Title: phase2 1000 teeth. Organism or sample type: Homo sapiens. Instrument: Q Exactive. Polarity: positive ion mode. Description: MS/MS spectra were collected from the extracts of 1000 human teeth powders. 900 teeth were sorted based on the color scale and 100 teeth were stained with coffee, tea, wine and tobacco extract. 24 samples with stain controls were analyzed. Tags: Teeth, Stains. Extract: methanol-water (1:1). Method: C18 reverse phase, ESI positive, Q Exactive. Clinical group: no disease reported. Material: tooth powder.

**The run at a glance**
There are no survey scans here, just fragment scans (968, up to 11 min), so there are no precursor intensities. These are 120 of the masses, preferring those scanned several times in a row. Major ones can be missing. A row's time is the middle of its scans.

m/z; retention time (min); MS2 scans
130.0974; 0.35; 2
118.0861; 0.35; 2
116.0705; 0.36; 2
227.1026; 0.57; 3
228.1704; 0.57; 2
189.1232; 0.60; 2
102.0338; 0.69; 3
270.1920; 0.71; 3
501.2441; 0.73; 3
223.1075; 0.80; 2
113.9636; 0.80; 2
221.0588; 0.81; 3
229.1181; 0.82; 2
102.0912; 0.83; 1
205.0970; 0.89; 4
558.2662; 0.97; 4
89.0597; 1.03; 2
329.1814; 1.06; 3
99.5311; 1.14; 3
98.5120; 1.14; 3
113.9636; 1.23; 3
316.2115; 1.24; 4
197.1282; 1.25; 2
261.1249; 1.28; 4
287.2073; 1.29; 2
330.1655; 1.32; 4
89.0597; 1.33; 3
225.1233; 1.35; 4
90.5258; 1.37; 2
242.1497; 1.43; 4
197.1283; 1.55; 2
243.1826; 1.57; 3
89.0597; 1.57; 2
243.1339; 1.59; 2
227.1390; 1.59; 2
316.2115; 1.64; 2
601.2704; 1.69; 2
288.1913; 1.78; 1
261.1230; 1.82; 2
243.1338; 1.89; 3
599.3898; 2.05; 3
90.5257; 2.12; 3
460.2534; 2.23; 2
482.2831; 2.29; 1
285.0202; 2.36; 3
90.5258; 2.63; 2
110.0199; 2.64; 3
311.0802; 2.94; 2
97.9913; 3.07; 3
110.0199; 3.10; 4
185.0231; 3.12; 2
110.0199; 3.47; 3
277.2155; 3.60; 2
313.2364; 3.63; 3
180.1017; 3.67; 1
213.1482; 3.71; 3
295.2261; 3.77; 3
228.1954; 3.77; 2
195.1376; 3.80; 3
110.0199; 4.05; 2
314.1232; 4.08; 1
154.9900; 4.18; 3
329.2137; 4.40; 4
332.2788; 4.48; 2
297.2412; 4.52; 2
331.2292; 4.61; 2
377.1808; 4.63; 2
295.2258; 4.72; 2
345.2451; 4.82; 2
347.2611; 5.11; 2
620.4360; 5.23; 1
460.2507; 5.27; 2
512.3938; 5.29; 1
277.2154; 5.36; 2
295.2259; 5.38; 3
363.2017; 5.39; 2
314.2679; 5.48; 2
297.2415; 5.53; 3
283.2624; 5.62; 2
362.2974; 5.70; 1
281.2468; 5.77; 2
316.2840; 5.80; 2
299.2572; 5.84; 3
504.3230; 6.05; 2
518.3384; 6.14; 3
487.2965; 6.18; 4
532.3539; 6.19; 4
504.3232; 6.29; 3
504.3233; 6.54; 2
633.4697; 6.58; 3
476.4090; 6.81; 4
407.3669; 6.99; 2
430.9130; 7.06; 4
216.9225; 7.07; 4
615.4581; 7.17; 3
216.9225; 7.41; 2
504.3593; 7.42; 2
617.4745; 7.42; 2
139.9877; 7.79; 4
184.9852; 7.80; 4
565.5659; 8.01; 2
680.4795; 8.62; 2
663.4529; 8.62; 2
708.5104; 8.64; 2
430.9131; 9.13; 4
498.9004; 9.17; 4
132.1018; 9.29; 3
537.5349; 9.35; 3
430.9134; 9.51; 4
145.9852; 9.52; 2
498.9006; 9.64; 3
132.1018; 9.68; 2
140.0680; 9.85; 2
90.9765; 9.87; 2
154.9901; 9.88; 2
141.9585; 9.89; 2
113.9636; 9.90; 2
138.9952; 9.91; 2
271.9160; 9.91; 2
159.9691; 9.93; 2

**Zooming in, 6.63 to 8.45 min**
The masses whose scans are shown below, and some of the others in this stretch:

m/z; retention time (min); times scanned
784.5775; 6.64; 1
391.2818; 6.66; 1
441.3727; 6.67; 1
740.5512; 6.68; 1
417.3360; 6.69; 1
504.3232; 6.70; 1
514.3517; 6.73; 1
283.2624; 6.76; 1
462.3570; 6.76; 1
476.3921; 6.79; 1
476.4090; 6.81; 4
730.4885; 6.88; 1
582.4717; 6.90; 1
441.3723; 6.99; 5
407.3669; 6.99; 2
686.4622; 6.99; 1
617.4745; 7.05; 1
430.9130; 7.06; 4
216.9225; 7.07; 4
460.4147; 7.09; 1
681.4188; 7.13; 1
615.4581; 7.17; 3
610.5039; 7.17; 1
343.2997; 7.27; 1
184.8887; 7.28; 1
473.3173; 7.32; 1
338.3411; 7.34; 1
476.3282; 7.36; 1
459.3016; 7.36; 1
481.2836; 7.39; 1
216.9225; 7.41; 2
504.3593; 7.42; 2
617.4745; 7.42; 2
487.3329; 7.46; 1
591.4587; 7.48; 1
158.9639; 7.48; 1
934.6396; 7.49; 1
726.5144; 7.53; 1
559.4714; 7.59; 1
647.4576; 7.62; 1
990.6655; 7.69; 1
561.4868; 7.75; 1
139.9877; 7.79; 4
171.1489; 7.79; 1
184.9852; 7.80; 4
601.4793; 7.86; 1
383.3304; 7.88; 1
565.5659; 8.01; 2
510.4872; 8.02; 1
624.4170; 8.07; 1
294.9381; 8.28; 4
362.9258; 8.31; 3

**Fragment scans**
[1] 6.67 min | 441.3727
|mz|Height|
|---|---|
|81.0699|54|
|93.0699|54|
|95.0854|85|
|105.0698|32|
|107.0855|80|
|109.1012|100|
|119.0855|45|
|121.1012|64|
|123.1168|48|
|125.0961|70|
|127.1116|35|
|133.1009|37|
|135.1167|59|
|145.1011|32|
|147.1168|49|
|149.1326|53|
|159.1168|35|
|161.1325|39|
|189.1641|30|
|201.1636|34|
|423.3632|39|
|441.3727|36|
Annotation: The ion is C30H49O2+.
Peak assignments: 441.3727: precursor; 423.3632: C30H47O+ loss of H2O; 201.1636: C15H21+; 189.1641: C14H21+; 161.1325: C12H17+; 159.1168: C12H15+; 149.1326: C11H17+; 147.1168: C11H15+; 145.1011: C11H13+; 135.1167: C10H15+; 133.1009: C10H13+; 127.1116: C8H15O+; 125.0961: C8H13O+; 123.1168: C9H15+; 121.1012: C9H13+; 119.0855: C9H11+; 109.1012: C8H13+; 107.0855: C8H11+; 105.0698: C8H9+; 95.0854: C7H11+; 93.0699: C7H9+; 81.0699: C6H9+

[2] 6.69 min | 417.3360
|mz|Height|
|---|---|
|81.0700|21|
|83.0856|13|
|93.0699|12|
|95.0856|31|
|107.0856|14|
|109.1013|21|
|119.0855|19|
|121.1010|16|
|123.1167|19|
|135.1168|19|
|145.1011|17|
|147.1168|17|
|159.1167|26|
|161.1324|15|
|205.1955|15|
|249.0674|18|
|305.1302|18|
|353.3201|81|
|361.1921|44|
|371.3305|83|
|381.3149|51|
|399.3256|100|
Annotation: C27H45O3+; most likely C27H44O3 as [M+H]+. No structure assigned. Class: Steroids and steroid derivatives.
Peak assignments: 399.3256: C27H43O2+ loss of H2O; 381.3149: C27H41O+ loss of 2 H2O; 371.3305: C26H43O+ loss of CH2O2; 353.3201: C26H41+ loss of CH2O2 + H2O; 205.1955: C15H25+; 161.1324: C12H17+; 159.1167: C12H15+; 147.1168: C11H15+; 145.1011: C11H13+; 135.1168: C10H15+; 123.1167: C9H15+; 121.1010: C9H13+; 119.0855: C9H11+; 109.1013: C8H13+; 107.0856: C8H11+; 95.0856: C7H11+; 93.0699: C7H9+; 83.0856: C6H11+; 81.0700: C6H9+

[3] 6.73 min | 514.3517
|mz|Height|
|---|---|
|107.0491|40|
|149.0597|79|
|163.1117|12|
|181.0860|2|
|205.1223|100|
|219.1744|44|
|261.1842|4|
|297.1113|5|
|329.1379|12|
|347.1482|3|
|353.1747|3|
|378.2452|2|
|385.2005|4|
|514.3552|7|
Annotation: The ion is C31H48NO5+.
Peak assignments: 514.3552: precursor; 329.1379: C19H21O5+ loss of C12H27N; 261.1842: C17H25O2+; 219.1744: C15H23O+; 205.1223: C13H17O2+; 163.1117: C11H15O+; 149.0597: C9H9O2+; 107.0491: C7H7O+

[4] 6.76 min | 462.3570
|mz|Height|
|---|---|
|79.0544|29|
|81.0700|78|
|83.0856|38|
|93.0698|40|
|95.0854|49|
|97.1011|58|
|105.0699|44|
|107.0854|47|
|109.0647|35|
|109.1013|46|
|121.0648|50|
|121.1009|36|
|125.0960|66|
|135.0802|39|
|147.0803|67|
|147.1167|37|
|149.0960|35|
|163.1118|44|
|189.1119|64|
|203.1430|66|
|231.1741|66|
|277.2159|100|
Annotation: Level 4: C28H47NO4 | [M+H]+.
Peak assignments: 277.2159: C18H29O2+ loss of C10H19NO2; 231.1741: C16H23O+; 203.1430: C14H19O+; 189.1119: C9H17O4+; 163.1118: C11H15O+; 149.0960: C10H13O+; 147.1167: C11H15+; 147.0803: C10H11O+; 135.0802: C9H11O+; 125.0960: C8H13O+; 121.1009: C9H13+; 121.0648: C8H9O+; 109.1013: C8H13+; 109.0647: C7H9O+; 107.0854: C8H11+; 105.0699: C8H9+; 97.1011: C7H13+; 95.0854: C7H11+; 93.0698: C7H9+; 83.0856: C6H11+; 81.0700: C6H9+; 79.0544: C6H7+

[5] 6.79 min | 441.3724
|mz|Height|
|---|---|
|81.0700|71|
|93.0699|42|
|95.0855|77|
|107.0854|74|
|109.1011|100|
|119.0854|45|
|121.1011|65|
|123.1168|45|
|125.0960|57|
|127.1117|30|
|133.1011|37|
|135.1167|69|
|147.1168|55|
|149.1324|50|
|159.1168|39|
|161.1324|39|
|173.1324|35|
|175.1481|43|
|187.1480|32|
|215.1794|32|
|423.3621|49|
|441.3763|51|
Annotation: C30H48O2, [M+H]+: 22-Hydoxy-2-hopen-1-one or an isomer (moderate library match). CC(C)(O)C1CCC2(C)C1CCC1(C)C2CCC2C3(C)C(=O)C=CC(C)(C)C3CCC21C Ambiguous: Soyaspongenol C (CC1(C)C=CC2(C)CCC3(C)C(=CCC4C5(C)CCC(O)C(C)(CO)C5CCC43C)C2C1) fits too.
Peak assignments: 441.3763: precursor; 423.3621: C30H47O+ loss of H2O; 215.1794: C16H23+; 187.1480: C14H19+; 175.1481: C13H19+; 173.1324: C13H17+; 161.1324: C12H17+; 159.1168: C12H15+; 149.1324: C11H17+; 147.1168: C11H15+; 135.1167: C10H15+; 133.1011: C10H13+; 125.0960: C8H13O+; 123.1168: C9H15+; 121.1011: C9H13+; 119.0854: C9H11+; 109.1011: C8H13+; 107.0854: C8H11+; 95.0855: C7H11+; 93.0699: C7H9+; 81.0700: C6H9+

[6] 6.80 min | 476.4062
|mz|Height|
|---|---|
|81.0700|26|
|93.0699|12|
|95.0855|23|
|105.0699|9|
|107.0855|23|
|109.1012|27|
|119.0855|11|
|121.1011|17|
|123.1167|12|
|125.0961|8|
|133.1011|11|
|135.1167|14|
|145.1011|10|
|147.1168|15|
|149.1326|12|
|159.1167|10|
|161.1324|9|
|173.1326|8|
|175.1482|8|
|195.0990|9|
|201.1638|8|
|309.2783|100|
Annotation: C30H54NO3+; most likely C30H50O3 as [M+NH4]+. No structure assigned.
Peak assignments: 309.2783: C20H37O2+ loss of C10H17NO; 201.1638: C15H21+; 175.1482: C13H19+; 173.1326: C13H17+; 161.1324: C12H17+; 159.1167: C12H15+; 149.1326: C11H17+; 147.1168: C11H15+; 145.1011: C11H13+; 135.1167: C10H15+; 133.1011: C10H13+; 125.0961: C8H13O+; 123.1167: C9H15+; 121.1011: C9H13+; 119.0855: C9H11+; 109.1012: C8H13+; 107.0855: C8H11+; 105.0699: C8H9+; 95.0855: C7H11+; 93.0699: C7H9+; 81.0700: C6H9+

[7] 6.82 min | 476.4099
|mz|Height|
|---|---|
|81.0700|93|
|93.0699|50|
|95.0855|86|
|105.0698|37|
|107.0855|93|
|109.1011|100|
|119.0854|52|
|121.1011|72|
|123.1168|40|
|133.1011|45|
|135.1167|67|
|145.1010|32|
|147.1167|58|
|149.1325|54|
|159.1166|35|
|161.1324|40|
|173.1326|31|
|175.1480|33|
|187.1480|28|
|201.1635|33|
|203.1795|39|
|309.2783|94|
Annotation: C30H54NO3+; most likely C30H50O3 as [M+NH4]+. No structure assigned.
Peak assignments: 309.2783: C20H37O2+ loss of C10H17NO; 203.1795: C15H23+; 201.1635: C15H21+; 187.1480: C14H19+; 175.1480: C13H19+; 173.1326: C13H17+; 161.1324: C12H17+; 159.1166: C12H15+; 149.1325: C11H17+; 147.1167: C11H15+; 145.1010: C11H13+; 135.1167: C10H15+; 133.1011: C10H13+; 123.1168: C9H15+; 121.1011: C9H13+; 119.0854: C9H11+; 109.1011: C8H13+; 107.0855: C8H11+; 105.0698: C8H9+; 95.0855: C7H11+; 93.0699: C7H9+; 81.0700: C6H9+

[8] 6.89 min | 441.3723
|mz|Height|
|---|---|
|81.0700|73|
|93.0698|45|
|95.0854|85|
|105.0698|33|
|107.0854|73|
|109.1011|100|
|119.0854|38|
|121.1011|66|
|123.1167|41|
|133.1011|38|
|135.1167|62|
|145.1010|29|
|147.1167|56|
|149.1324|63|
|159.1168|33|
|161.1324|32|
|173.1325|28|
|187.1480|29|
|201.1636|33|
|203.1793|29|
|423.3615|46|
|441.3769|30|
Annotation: The ion is C30H49O2+. Class: Prenol lipids.
Peak assignments: 441.3769: precursor; 423.3615: C30H47O+ loss of H2O; 203.1793: C15H23+; 201.1636: C15H21+; 187.1480: C14H19+; 173.1325: C13H17+; 161.1324: C12H17+; 159.1168: C12H15+; 149.1324: C11H17+; 147.1167: C11H15+; 145.1010: C11H13+; 135.1167: C10H15+; 133.1011: C10H13+; 123.1167: C9H15+; 121.1011: C9H13+; 119.0854: C9H11+; 109.1011: C8H13+; 107.0854: C8H11+; 105.0698: C8H9+; 95.0854: C7H11+; 93.0698: C7H9+; 81.0700: C6H9+

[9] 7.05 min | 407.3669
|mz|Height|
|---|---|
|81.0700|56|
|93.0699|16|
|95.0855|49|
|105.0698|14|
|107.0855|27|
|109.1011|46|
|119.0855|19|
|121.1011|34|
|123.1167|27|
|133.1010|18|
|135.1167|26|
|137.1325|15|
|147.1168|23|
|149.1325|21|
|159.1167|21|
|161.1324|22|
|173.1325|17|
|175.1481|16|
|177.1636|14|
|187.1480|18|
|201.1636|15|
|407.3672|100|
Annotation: The ion is C30H47+.
Peak assignments: 407.3672: precursor; 201.1636: C15H21+; 187.1480: C14H19+; 177.1636: C13H21+; 175.1481: C13H19+; 173.1325: C13H17+; 161.1324: C12H17+; 159.1167: C12H15+; 149.1325: C11H17+; 147.1168: C11H15+; 137.1325: C10H17+; 135.1167: C10H15+; 133.1010: C10H13+; 123.1167: C9H15+; 121.1011: C9H13+; 119.0855: C9H11+; 109.1011: C8H13+; 107.0855: C8H11+; 105.0698: C8H9+; 95.0855: C7H11+; 93.0699: C7H9+; 81.0700: C6H9+

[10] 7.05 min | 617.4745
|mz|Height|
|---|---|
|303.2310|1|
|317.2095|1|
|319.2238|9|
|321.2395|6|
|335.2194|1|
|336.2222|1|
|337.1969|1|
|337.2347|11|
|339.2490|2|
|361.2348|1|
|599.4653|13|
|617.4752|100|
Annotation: C36H66NaO6+; most likely C36H66O6 as [M+Na]+. No structure assigned. Class: Fatty Acyls.
Peak assignments: 617.4752: precursor; 599.4653: C36H64NaO5+ loss of H2O; 361.2348: C20H34NaO4+; 337.2347: C18H34NaO4+; 321.2395: C18H34NaO3+; 319.2238: C18H32NaO3+; 317.2095: C18H30NaO3+; 303.2310: C20H31O2+

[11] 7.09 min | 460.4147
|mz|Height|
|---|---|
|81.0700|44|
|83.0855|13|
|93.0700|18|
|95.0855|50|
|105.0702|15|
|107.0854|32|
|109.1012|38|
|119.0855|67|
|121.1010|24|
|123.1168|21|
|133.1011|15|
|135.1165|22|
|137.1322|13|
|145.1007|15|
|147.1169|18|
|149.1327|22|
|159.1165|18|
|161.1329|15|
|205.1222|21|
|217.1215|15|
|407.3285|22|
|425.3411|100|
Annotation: Best ion formula, uncertain: C30H54NO2+.
Peak assignments: 217.1215: C14H17O2+; 205.1222: C13H17O2+; 161.1329: C12H17+; 159.1165: C12H15+; 149.1327: C11H17+; 147.1169: C11H15+; 145.1007: C11H13+; 137.1322: C10H17+; 135.1165: C10H15+; 133.1011: C10H13+; 123.1168: C9H15+; 121.1010: C9H13+; 119.0855: C9H11+; 109.1012: C8H13+; 107.0854: C8H11+; 105.0702: C8H9+; 95.0855: C7H11+; 93.0700: C7H9+; 83.0855: C6H11+; 81.0700: C6H9+

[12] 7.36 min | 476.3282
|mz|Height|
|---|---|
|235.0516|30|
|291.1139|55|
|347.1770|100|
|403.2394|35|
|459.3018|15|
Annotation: Tentatively bis(2,4-ditert-butylphenyl) hydrogen phosphite, CC(C)(C)c1ccc(OP(O)Oc2ccc(C(C)(C)C)cc2C(C)(C)C)c(C(C)(C)C)c1 (C28H43O3P, [M+NH4]+).
Possible structures for C28H43O3P [M+NH4]+ (probability): bis(2,4-ditert-butylphenyl) hydrogen phosphite, CC(C)(C)c1ccc(OP(O)Oc2ccc(C(C)(C)C)cc2C(C)(C)C)c(C(C)(C)C)c1 57%; something else 43%
Peak assignments: 459.3018: C28H44O3P+ loss of NH3; 403.2394: C24H36O3P+ loss of C4H11N; 347.1770: C20H28O3P+ loss of C8H19N; 291.1139: C16H20O3P+ loss of C12H27N; 235.0516: C12H12O3P+

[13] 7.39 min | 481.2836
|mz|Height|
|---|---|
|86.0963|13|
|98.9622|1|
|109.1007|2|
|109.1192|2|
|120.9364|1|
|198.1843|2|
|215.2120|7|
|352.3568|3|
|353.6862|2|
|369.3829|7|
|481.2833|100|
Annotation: Comes out with scan 12, and the two masses fit one molecule, C28H43O3P, as [M+NH4]+ there and [M+Na]+ here. From this scan alone: Low-mass fragments fit 109.1007 C8H13+, 86.0963 C5H12N+. Commonly read as 86.0963 (leucine or isoleucine immonium), though other structures fit.

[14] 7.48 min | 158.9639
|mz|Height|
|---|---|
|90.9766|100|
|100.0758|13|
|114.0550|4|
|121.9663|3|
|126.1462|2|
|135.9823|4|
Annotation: Reads as salt cluster ion.

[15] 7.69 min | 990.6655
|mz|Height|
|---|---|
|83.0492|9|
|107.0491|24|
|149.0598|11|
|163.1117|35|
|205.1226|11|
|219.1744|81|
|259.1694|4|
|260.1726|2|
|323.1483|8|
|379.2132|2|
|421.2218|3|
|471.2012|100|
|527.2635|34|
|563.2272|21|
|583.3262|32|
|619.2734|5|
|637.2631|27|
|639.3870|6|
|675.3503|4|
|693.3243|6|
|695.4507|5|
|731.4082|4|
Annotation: Low-mass fragments fit 163.1117 C11H15O+, 107.0491 C7H7O+, 83.0492 C5H7O+.

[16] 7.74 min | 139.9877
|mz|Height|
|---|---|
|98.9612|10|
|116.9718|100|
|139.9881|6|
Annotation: Reads as inorganic or metal-containing ion. A better scan would help confirm this.

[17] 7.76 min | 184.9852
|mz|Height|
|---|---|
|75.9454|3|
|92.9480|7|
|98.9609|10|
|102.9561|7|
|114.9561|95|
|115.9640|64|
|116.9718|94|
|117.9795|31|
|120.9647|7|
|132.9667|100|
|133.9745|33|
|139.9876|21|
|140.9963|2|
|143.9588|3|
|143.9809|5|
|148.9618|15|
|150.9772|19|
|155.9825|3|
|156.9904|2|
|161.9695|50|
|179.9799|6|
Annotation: Reads as inorganic or metal-containing ion.

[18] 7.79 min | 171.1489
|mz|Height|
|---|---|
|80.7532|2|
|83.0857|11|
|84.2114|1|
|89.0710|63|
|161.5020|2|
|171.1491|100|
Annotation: C9H19N2O+; most likely C9H18N2O as [M+H]+. No structure assigned.
Possible structures for C9H18N2O [M+H]+ (probability): 2-amino-N-cyclohexylpropanamide, CC(N)C(=O)NC1CCCCC1 8%; 2-(methylamino)-N-(1-methylcyclopentyl)acetamide, CNCC(=O)NC1(C)CCCC1 4%; 1-Cyclohexyl-3-ethylurea, CCNC(=O)NC1CCCCC1 4%; something else 84%
Peak assignments: 171.1491: precursor; 89.0710: C3H9N2O+ loss of C6H10; 83.0857: C6H11+ loss of C3H8N2O

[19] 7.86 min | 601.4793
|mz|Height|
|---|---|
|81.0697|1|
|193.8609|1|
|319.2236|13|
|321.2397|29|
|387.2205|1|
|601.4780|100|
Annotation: C36H66NaO5+; most likely C36H66O5 as [M+Na]+. No structure assigned.
Possible structures for C36H66O5 [M+Na]+ (probability): CCCCCCC(CC=CCCCCCCCC(=O)O)OC(CC=CCCCCCCCC(=O)O)CCCCCC 11%; CCCCOC(C=CCCCCCCCCCCC=O)OC(C=CCCCCCCCCCCC=O)OCCCC 6%; 8-decoxy-8-(1-decoxy-8-oxooct-2-enoxy)oct-6-enal, CCCCCCCCCCOC(C=CCCCCC=O)OC(C=CCCCCC=O)OCCCCCCCCCC 5%; 9-nonoxy-9-(1-nonoxy-9-oxonon-2-enoxy)non-7-enal, CCCCCCCCCOC(C=CCCCCCC=O)OC(C=CCCCCCC=O)OCCCCCCCCC 4%; 11-heptoxy-11-(1-heptoxy-11-oxoundec-2-enoxy)undec-9-enal, CCCCCCCOC(C=CCCCCCCCC=O)OC(C=CCCCCCCCC=O)OCCCCCCC 3%; something else 71%
Peak assignments: 601.4780: precursor; 321.2397: C18H34NaO3+; 319.2236: C18H32NaO3+

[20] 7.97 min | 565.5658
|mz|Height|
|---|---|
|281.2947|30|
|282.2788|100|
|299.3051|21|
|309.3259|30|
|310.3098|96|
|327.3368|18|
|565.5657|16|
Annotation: Likely N-[2-(hexadecanoylamino)ethyl]octadecanamide, CCCCCCCCCCCCCCCCCC(=O)NCCNC(=O)CCCCCCCCCCCCCCC or a close isomer (C36H72N2O2, [M+H]+). Class: Fatty Acyls.
Peak assignments: 565.5657: precursor; 327.3368: C20H43N2O+; 310.3098: C20H40NO+; 309.3259: C20H41N2+; 299.3051: C18H39N2O+; 282.2788: C18H36NO+; 281.2947: C18H37N2+

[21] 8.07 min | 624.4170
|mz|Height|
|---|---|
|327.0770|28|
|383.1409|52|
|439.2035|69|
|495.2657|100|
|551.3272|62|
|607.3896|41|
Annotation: Best ion formula, uncertain: C38H59NO4P+.
Possible structures for C38H55O4P [M+NH4]+ (probability): CC(C)(C)c1ccc(OP(=O)(Oc2ccc(C(C)(C)C)cc2C(C)(C)C)Oc2ccc(C(C)(C)C)cc2C(C)(C)C)cc1 (in silico) 17%; something else 83%
Peak assignments: 607.3896: C38H56O4P+ loss of NH3; 551.3272: C34H48O4P+ loss of C4H11N; 495.2657: C30H40O4P+ loss of C8H19N; 439.2035: C26H32O4P+ loss of C12H27N; 383.1409: C22H24O4P+; 327.0770: C18H16O4P+

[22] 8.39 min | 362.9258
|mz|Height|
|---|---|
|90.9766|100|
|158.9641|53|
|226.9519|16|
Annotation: Reads as salt cluster ion.

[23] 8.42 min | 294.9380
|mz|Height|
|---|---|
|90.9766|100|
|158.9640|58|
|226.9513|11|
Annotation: Reads as salt cluster ion.

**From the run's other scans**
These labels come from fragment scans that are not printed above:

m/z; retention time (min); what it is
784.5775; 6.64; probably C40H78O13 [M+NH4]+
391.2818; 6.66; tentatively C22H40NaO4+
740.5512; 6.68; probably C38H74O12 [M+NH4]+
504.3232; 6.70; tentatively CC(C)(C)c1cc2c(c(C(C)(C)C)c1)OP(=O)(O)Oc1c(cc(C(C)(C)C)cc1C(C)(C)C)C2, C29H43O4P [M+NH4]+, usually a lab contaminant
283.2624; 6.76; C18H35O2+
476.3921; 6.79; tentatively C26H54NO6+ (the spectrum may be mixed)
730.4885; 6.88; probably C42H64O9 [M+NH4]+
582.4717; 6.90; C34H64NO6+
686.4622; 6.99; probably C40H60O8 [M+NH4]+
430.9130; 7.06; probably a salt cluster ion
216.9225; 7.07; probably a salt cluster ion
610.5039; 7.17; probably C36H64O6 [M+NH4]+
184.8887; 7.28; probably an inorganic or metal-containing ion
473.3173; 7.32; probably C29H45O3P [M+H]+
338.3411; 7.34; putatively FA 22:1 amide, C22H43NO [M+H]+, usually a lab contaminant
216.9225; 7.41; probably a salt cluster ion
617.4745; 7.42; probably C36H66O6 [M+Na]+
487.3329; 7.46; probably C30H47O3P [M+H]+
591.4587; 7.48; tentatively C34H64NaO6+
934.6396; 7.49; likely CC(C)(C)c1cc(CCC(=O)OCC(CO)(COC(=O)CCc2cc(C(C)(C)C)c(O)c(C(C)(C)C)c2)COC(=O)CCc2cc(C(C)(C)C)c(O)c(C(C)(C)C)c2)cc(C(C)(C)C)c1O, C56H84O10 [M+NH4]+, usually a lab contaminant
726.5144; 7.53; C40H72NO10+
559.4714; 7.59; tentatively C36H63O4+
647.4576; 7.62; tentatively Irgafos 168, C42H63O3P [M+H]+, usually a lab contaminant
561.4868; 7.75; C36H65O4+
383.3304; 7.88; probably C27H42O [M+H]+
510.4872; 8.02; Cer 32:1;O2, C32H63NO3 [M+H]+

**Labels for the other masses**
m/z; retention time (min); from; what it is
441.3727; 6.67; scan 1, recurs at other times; C30H49O2+ (perhaps background, or a peak's tail)
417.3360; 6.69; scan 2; probably C27H44O3 [M+H]+
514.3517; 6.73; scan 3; C31H48NO5+
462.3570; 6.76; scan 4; probably C28H47NO4 [M+H]+
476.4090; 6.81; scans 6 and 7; probably C30H50O3 [M+NH4]+
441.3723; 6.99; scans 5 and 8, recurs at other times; tentatively 22-Hydoxy-2-hopen-1-one or an isomer, C30H48O2 [M+H]+ (perhaps background, or a peak's tail)
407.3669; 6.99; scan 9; C30H47+
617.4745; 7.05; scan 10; probably C36H66O6 [M+Na]+
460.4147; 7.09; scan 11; tentatively C30H54NO2+
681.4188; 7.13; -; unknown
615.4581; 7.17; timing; probably [M+Na]+ of the molecule that gives 610.5039 (C36H64O6)
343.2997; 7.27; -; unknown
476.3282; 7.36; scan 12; tentatively bis(2,4-ditert-butylphenyl) hydrogen phosphite, C28H43O3P [M+NH4]+, usually a lab contaminant
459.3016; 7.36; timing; probably [M+H]+ of the molecule that gives 476.3282 (C28H43O3P), usually a lab contaminant
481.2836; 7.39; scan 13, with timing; probably [M+Na]+ of the molecule that gives 476.3282 (C28H43O3P), usually a lab contaminant
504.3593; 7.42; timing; probably [M+NH4]+ of the molecule that gives 487.3329 (C30H47O3P)
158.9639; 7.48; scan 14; probably a salt cluster ion
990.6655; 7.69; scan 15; unknown
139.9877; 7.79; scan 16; probably an inorganic or metal-containing ion
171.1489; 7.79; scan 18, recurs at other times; probably C9H18N2O [M+H]+ (perhaps background, or a peak's tail)
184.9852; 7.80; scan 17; probably an inorganic or metal-containing ion
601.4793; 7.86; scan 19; probably C36H66O5 [M+Na]+
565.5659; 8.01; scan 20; likely N-[2-(hexadecanoylamino)ethyl]octadecanamide or an isomer, C36H72N2O2 [M+H]+, usually a lab contaminant
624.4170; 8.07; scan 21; tentatively C38H59NO4P+
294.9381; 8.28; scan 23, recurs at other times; probably a salt cluster ion (perhaps background, or a peak's tail)
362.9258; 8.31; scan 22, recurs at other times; probably a salt cluster ion (perhaps background, or a peak's tail)

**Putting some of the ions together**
- At 7.17 min, 2 masses probably come from one molecule, C36H64O6: 610.5039 [M+NH4]+ and 615.4581 [M+Na]+.
- At 7.36 min, 3 masses probably come from one molecule, tentatively bis(2,4-ditert-butylphenyl) hydrogen phosphite (C28H43O3P), usually a lab contaminant: 476.3282 [M+NH4]+, 459.3016 [M+H]+ and 481.2836 [M+Na]+.
- At 7.46 min, 2 masses probably come from one molecule, C30H47O3P: 487.3329 [M+H]+ and 504.3593 [M+NH4]+.